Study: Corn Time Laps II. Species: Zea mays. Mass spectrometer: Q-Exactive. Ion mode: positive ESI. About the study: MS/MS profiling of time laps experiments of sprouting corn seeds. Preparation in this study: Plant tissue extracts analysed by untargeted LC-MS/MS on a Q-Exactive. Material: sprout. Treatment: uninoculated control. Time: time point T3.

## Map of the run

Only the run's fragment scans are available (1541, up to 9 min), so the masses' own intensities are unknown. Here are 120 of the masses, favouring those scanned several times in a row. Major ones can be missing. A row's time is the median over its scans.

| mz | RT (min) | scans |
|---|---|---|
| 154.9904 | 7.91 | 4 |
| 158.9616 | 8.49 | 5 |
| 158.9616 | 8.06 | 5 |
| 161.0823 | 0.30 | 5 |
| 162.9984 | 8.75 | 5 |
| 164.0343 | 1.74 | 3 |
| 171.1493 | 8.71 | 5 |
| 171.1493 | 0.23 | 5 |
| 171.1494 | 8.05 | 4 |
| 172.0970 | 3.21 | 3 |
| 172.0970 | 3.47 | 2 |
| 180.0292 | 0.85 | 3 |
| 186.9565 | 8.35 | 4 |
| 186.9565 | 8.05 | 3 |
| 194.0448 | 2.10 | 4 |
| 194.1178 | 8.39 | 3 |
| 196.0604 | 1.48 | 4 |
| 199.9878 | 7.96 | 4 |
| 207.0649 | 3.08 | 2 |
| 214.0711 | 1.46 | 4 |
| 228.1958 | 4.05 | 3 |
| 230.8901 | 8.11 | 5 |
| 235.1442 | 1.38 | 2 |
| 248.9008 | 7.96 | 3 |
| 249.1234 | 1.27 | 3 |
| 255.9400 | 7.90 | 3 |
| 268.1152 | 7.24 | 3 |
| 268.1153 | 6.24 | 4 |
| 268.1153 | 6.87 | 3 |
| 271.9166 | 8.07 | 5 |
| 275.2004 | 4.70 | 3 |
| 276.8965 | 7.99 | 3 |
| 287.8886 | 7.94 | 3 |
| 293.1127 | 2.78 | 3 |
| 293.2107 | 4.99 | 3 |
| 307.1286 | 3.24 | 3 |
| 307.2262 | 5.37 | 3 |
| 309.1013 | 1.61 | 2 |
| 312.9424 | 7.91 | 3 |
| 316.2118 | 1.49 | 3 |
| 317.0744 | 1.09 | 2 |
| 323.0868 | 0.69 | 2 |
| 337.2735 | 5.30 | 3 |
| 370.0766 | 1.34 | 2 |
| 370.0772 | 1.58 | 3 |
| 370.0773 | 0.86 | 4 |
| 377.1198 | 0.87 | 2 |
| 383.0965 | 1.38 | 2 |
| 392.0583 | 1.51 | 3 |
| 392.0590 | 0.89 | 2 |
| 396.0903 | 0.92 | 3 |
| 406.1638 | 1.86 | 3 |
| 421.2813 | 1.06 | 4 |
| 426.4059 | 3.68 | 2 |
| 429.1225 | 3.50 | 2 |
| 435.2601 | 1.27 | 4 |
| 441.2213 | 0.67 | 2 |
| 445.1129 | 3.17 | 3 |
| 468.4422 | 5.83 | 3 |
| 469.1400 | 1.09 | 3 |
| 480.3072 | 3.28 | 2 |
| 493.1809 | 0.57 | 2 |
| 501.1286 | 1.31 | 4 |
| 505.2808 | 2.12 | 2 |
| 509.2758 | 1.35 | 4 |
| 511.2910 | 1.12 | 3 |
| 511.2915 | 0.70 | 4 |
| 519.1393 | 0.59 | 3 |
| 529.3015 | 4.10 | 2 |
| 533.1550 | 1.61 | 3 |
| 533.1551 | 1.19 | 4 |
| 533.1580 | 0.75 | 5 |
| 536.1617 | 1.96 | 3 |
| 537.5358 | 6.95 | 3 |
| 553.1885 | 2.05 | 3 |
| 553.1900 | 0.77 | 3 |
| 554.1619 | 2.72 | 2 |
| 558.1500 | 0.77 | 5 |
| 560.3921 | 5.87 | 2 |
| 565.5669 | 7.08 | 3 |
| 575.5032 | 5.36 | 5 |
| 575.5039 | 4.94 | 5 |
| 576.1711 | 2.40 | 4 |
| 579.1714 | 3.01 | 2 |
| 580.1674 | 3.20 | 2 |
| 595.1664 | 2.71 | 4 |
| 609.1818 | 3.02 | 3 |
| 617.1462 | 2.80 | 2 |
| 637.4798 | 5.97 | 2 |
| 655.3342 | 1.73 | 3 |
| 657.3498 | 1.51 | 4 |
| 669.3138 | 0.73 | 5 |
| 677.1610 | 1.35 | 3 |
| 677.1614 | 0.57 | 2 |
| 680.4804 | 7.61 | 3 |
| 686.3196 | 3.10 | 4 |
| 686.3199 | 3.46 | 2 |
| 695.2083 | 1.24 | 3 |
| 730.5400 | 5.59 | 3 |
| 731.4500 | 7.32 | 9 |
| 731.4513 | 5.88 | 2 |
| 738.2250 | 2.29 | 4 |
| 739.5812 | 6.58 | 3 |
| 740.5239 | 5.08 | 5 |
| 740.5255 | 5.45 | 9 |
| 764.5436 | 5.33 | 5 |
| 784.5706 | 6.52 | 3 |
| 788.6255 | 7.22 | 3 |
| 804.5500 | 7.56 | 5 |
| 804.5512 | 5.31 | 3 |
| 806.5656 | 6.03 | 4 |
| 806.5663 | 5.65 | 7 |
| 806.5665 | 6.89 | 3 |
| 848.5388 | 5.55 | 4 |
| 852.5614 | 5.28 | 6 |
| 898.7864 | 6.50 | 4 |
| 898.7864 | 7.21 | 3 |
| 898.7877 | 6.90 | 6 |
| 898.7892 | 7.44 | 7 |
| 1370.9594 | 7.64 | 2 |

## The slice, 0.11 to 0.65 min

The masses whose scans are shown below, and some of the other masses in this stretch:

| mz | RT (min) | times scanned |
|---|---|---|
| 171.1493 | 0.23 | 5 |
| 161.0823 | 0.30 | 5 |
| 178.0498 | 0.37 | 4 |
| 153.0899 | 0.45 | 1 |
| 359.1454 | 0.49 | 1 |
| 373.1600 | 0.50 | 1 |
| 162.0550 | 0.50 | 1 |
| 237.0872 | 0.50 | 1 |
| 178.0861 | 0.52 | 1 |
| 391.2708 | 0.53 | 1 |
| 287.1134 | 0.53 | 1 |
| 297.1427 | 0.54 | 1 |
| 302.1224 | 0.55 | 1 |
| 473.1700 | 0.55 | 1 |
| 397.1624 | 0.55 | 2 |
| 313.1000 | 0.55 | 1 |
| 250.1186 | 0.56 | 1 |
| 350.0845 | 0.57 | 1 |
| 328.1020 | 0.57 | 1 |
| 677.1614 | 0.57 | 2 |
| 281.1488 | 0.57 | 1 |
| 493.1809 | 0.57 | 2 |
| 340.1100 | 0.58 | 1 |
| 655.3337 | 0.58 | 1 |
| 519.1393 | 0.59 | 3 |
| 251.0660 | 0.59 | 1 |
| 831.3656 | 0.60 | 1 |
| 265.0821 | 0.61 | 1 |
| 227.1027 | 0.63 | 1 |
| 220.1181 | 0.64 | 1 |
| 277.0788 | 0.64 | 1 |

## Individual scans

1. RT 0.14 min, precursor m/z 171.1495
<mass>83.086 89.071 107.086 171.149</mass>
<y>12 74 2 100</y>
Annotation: Likely formula C9H18N2O ([M+H]+, ion C9H19N2O+). (p = 0.95).
Annotated peaks: 171.149 precursor | 89.071 C3H9N2O+ (C6H10 lost) | 83.086 C6H11+ (C3H8N2O lost)

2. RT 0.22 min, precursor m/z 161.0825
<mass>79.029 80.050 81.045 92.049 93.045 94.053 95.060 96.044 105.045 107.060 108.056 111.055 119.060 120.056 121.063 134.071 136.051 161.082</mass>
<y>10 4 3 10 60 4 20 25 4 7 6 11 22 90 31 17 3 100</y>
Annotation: Composition C8H9N4+; not identified further. (p = 1.00).
Annotated peaks: 161.082 precursor | 134.071 C7H8N3+ (HCN lost) | 121.063 C6H7N3+• | 120.056 C6H6N3+ (C2H3N lost) | 119.060 C7H7N2+ (CH2N2 lost) | 108.056 C5H6N3+ (C3H3N lost) | 107.060 C6H7N2+ (C2H2N2 lost) | 105.045 C6H5N2+ (C2H4N2 lost) | 95.060 C5H7N2+ (C3H2N2 lost) | 93.045 C5H5N2+ (C3H4N2 lost) | 92.049 C6H6N+ (C2H3N3 lost) | 80.050 C5H6N+ (C3H3N3 lost) | 79.029 C4H3N2+ (C4H6N2 lost)

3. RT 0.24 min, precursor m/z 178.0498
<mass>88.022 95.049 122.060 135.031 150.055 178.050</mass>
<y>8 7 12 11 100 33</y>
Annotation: Likely formula C9H7NO3 ([M+H]+, ion C9H8NO3+). (p = 0.81).
Annotated peaks: 178.050 precursor | 150.055 C8H8NO2+ (CO lost) | 135.031 C7H5NO2+• | 122.060 C7H8NO+ (C2O2 lost) | 95.049 C6H7O+ (C3HNO2 lost)
Structure candidates for C9H7NO3 [M+H]+, most likely first: 0.18 5-Methoxyisatin, COc1ccc2c(c1)C(=O)C(=O)N2 | 0.82 something else

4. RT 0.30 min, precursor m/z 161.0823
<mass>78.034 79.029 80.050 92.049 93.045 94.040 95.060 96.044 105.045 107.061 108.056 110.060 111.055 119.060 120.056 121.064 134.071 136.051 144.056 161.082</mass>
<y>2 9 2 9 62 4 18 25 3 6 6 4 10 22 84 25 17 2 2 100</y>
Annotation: Composition C8H9N4+; not identified further. (p = 1.00).
Annotated peaks: 161.082 precursor | 134.071 C7H8N3+ (HCN lost) | 121.064 C6H7N3+• | 120.056 C6H6N3+ (C2H3N lost) | 119.060 C7H7N2+ (CH2N2 lost) | 108.056 C5H6N3+ (C3H3N lost) | 107.061 C6H7N2+ (C2H2N2 lost) | 105.045 C6H5N2+ (C2H4N2 lost) | 95.060 C5H7N2+ (C3H2N2 lost) | 94.040 C4H4N3+ (C4H5N lost) | 93.045 C5H5N2+ (C3H4N2 lost) | 92.049 C6H6N+ (C2H3N3 lost) | 79.029 C4H3N2+ (C4H6N2 lost)

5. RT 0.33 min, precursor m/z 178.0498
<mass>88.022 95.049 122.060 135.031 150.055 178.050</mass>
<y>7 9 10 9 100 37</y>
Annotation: Composition C9H8NO3+; not identified further. (p = 1.00).
Annotated peaks: 178.050 precursor | 150.055 C8H8NO2+ (CO lost) | 122.060 C7H8NO+ (C2O2 lost) | 95.049 C6H7O+ (C3HNO2 lost)

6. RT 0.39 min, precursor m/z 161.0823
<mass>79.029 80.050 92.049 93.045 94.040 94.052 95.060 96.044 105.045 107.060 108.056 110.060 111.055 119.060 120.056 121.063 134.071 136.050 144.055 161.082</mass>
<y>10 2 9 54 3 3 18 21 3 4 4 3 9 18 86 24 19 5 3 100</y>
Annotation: Composition C8H9N4+; not identified further. (p = 1.00).
Annotated peaks: 161.082 precursor | 134.071 C7H8N3+ (HCN lost) | 121.063 C6H7N3+• | 120.056 C6H6N3+ (C2H3N lost) | 119.060 C7H7N2+ (CH2N2 lost) | 108.056 C5H6N3+ (C3H3N lost) | 107.060 C6H7N2+ (C2H2N2 lost) | 95.060 C5H7N2+ (C3H2N2 lost) | 93.045 C5H5N2+ (C3H4N2 lost) | 92.049 C6H6N+ (C2H3N3 lost) | 79.029 C4H3N2+ (C4H6N2 lost)

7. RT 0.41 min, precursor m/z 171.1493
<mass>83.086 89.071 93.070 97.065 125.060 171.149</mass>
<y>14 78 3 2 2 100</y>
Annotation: Likely formula C9H18N2O ([M+H]+, ion C9H19N2O+). (p = 0.93).
Annotated peaks: 171.149 precursor | 89.071 C3H9N2O+ (C6H10 lost) | 83.086 C6H11+ (C3H8N2O lost)

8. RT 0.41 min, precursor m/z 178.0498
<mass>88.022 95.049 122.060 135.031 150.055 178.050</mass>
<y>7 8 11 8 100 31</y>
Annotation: Likely formula C9H7NO3 ([M+H]+, ion C9H8NO3+). (p = 0.81).
Annotated peaks: 178.050 precursor | 150.055 C8H8NO2+ (CO lost) | 122.060 C7H8NO+ (C2O2 lost) | 95.049 C6H7O+ (C3HNO2 lost)
Structure candidates for C9H7NO3 [M+H]+, most likely first: 0.18 5-Methoxyisatin, COc1ccc2c(c1)C(=O)C(=O)N2 | 0.82 something else

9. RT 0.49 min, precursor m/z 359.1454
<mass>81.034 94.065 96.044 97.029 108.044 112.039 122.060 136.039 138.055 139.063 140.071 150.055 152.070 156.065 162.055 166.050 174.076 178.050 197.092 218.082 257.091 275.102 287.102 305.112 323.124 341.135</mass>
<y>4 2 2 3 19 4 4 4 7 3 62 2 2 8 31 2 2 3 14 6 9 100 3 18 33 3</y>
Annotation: Likely formula C15H22N2O8 ([M+H]+, ion C15H23N2O8+). (p = 0.96).
Annotated peaks: 323.124 C15H19N2O6+ (2 H2O lost) | 305.112 C15H17N2O5+ (3 H2O lost) | 275.102 C14H15N2O4+ | 257.091 C14H13N2O3+ | 218.082 C12H12NO3+ | 197.092 C9H13N2O3+ (C6H10O5 lost) | 162.055 C9H8NO2+ (C6H15NO6 lost) | 156.065 C7H10NO3+ | 140.071 C7H10NO2+ | 138.055 C7H8NO2+ | 112.039 C5H6NO2+ | 108.044 C6H6NO+

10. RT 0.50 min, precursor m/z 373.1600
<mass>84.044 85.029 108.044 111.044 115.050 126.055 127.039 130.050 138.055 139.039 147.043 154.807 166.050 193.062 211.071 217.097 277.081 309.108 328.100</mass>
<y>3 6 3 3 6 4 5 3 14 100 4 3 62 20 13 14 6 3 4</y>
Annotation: Small ions: 115.050 C4H7N2O2+, 85.029 C4H5O2+. Tentative formulas, best first: C16H25N2O8+, score 0.49. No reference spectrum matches.

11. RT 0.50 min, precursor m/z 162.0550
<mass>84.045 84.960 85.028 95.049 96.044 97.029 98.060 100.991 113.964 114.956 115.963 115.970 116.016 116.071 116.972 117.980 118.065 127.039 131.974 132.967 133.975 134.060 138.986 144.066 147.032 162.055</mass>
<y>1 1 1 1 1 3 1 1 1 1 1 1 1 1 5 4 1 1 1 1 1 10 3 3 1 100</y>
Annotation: Likely formula C9H7NO2 ([M+H]+, ion C9H8NO2+).

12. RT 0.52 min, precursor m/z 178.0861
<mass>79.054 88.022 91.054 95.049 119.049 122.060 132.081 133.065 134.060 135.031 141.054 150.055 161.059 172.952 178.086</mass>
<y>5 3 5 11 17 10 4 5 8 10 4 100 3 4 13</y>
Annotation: Composition C10H12NO2+; not identified further. (p = 0.99).
Annotated peaks: 178.086 precursor | 150.055 C8H8NO2+ (C2H4 lost) | 134.060 C8H8NO+ (C2H4O lost) | 133.065 C9H9O+ (CH3NO lost) | 122.060 C7H8NO+ (C3H4O lost) | 119.049 C8H7O+ (C2H5NO lost) | 95.049 C6H7O+ (C4H5NO lost) | 91.054 C7H7+ (C3H5NO2 lost) | 79.054 C6H7+ (C4H5NO2 lost)

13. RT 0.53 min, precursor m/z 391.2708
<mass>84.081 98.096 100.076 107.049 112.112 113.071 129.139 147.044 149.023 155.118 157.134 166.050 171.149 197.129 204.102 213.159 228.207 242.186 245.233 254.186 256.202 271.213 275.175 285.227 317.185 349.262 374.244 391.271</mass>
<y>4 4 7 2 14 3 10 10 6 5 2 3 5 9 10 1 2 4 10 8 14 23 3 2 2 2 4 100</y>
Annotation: Ion formula probably C21H35N4O3+. (p = 0.56).
Annotated peaks: 391.271 precursor | 374.244 C21H32N3O3+ (NH3 lost) | 317.185 C18H25N2O3+ (C3H10N2 lost) | 285.227 C14H29N4O2+ (C7H6O lost) | 275.175 C16H23N2O2+ (C5H12N2O lost) | 271.213 C13H27N4O2+ (C8H8O lost) | 256.202 C13H26N3O2+ (C8H9NO lost) | 254.186 C13H24N3O2+ (C8H11NO lost) | 245.233 C12H29N4O+ (C9H6O2 lost) | 242.186 C12H24N3O2+ (C9H11NO lost) | 228.207 C12H26N3O+ (C9H9NO2 lost) | 213.159 C11H21N2O2+ (C10H14N2O lost) | 204.102 C12H14NO2+ (C9H21N3O lost) | 197.129 C10H17N2O2+ (C11H18N2O lost) | 171.149 C9H19N2O+ | 166.050 C8H8NO3+ | 157.134 C8H17N2O+ | 155.118 C8H15N2O+ | 149.023 C8H5O3+ | 147.044 C9H7O2+ | 129.139 C7H17N2+ | 113.071 C5H9N2O+ | 112.112 C7H14N+ | 107.049 C7H7O+ | 100.076 C5H10NO+ | 98.096 C6H12N+ | 84.081 C5H10N+

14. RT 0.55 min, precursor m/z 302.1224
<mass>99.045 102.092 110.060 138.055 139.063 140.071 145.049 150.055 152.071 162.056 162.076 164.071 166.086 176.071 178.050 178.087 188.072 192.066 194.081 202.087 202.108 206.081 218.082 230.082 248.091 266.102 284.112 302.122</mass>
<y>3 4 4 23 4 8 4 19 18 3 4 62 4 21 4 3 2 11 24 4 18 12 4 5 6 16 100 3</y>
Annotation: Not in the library, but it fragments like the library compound (OCC(O)C(O)C(O)C(CO)Nc1ccc(O)cc1) offset by +27.9949 = +CO. That gives C13H19NO7 ([M+H]+). Treat the relationship as a lead only.
Annotated peaks: 302.122 precursor | 284.112 C13H18NO6+ (H2O lost) | 266.102 C13H16NO5+ (2 H2O lost) | 248.091 C13H14NO4+ (3 H2O lost) | 230.082 C13H12NO3+ | 218.082 C12H12NO3+ | 206.081 C11H12NO3+ | 194.081 C10H12NO3+ (C3H8O4 lost) | 192.066 C10H10NO3+ | 188.072 C11H10NO2+ | 178.087 C10H12NO2+ (C3H8O5 lost) | 176.071 C10H10NO2+ | 166.086 C9H12NO2+ (C4H8O5 lost) | 164.071 C9H10NO2+ (C4H10O5 lost) | 152.071 C8H10NO2+ (C5H10O5 lost) | 150.055 C8H8NO2+ (C5H12O5 lost) | 138.055 C7H8NO2+ (C6H12O5 lost) | 110.060 C6H8NO+ (C7H12O6 lost)

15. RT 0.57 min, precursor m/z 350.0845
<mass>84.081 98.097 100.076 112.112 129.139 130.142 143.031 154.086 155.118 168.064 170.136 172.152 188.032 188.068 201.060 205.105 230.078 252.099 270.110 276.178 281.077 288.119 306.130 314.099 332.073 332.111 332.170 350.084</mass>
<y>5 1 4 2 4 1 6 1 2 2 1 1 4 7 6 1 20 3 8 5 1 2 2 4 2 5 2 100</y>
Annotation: Likely formula C14H17NO8 ([M+Na]+, ion C14H17NNaO8+). This ion alone may not settle the call. (p = 0.92).
Annotated peaks: 350.084 precursor | 332.073 C14H15NNaO7+ (H2O lost) | 252.099 C13H16O5+• | 230.078 C11H13NNaO3+ (C3H4O5 lost) | 201.060 C5H13O8+ (C9H4NNa lost) | 188.068 C9H11NNaO2+ (C5H6O6 lost) | 188.032 C8H7NNaO3+ (C6H10O5 lost) | 168.064 C6H11NNaO3+ (C8H6O5 lost) | 154.086 C8H12NO2+ (C6H5NaO6 lost) | 143.031 C4H8NaO4+ | 112.112 C7H14N+ | 100.076 C5H10NO+ | 98.097 C6H12N+ | 84.081 C5H10N+

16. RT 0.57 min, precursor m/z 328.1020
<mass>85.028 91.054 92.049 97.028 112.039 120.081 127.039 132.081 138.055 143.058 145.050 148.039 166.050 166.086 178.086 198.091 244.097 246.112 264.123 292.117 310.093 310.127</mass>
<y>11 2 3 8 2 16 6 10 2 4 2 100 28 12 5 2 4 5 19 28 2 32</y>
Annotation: Elutes with scan 15, and the two masses fit one molecule, C14H17NO8, as [M+Na]+ there and [M+H]+ here. So this ion is probably C14H18NO8+.
Annotated peaks: 178.086 C10H12NO2+ (C4H6O6 lost) | 166.086 C9H12NO2+ (C5H6O6 lost) | 166.050 C8H8NO3+ (C6H10O5 lost) | 148.039 C8H6NO2+ (C6H12O6 lost) | 132.081 C9H10N+ (C5H8O8 lost) | 127.039 C6H7O3+ | 120.081 C8H10N+ | 97.028 C5H5O2+ | 85.028 C4H5O2+

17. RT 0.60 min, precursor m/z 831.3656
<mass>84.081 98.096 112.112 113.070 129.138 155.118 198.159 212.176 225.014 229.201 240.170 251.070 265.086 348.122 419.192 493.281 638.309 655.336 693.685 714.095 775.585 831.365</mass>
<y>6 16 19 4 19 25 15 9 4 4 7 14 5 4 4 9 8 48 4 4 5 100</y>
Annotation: Neutral losses: C6H8O6 to 655.336. Small ions: 129.138 C7H17N2+, 113.070 C5H9N2O+, 112.112 C7H14N+, 98.096 C6H12N+, 84.081 C5H10N+. No confident formula. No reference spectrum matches.

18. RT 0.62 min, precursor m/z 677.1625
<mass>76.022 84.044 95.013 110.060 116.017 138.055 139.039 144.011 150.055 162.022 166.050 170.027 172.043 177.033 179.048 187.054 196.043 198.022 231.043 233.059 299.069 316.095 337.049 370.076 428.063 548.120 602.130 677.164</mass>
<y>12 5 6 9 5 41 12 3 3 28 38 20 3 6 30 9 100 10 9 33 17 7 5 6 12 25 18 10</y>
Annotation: The ion is best explained as C23H38N2O17PS+.
Annotated peaks: 677.164 precursor | 602.130 C21H33NO15PS+ (C2H5NO2 lost) | 548.120 C18H31NO14PS+ (C5H7NO3 lost) | 428.063 C10H23NO13PS+ | 316.095 C13H19NO6P+ | 198.022 C8H8NO3S+ | 196.043 C9H10NO2S+ | 170.027 C7H8NO2S+ | 166.050 C8H8NO3+ | 162.022 C5H8NO3S+ | 139.039 C7H7O3+ | 138.055 C7H8NO2+ | 116.017 C4H6NOS+ | 110.060 C6H8NO+ | 95.013 C5H3O2+ | 84.044 C4H6NO+ | 76.022 C2H6NS+

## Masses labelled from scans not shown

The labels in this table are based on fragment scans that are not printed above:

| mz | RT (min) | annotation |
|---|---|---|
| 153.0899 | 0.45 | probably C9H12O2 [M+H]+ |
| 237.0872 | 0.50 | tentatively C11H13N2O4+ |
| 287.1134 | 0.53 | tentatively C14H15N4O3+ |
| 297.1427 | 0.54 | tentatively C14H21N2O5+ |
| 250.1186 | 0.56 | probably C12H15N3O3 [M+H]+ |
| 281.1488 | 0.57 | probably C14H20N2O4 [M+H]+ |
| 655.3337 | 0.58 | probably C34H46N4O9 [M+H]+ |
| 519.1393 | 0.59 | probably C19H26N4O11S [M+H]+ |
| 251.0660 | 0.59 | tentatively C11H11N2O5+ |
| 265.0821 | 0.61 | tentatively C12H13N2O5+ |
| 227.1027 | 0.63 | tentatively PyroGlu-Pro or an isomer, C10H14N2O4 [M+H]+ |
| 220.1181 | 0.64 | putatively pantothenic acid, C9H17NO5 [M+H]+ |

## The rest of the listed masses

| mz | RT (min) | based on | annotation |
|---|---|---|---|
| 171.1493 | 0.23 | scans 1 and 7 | probably C9H18N2O [M+H]+ |
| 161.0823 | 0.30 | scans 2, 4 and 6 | C8H9N4+ |
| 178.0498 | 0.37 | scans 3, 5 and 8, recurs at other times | probably C9H7NO3 [M+H]+ (perhaps background, or a peak's tail) |
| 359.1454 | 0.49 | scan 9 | probably C15H22N2O8 [M+H]+ |
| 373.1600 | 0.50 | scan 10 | unlabelled |
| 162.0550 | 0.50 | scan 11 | probably C9H7NO2 [M+H]+ |
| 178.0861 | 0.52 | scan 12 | C10H12NO2+ |
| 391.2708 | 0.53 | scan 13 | tentatively C21H35N4O3+ |
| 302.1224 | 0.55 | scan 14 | probably C13H19NO7 [M+H]+ |
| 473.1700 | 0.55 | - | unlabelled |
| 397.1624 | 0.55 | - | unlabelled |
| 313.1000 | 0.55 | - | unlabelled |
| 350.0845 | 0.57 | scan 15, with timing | probably [M+Na]+ of the molecule that gives 328.1020 (C14H17NO8) |
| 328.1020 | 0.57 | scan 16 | probably C14H17NO8 [M+H]+ |
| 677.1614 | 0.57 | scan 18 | C23H38N2O17PS+ |
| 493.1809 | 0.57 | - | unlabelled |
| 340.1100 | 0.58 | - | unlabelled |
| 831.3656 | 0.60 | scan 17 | unlabelled |
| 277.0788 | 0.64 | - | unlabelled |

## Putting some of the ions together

- At 0.57 min, 2 masses probably come from one molecule, C14H17NO8: 328.1020 [M+H]+ and 350.0845 [M+Na]+.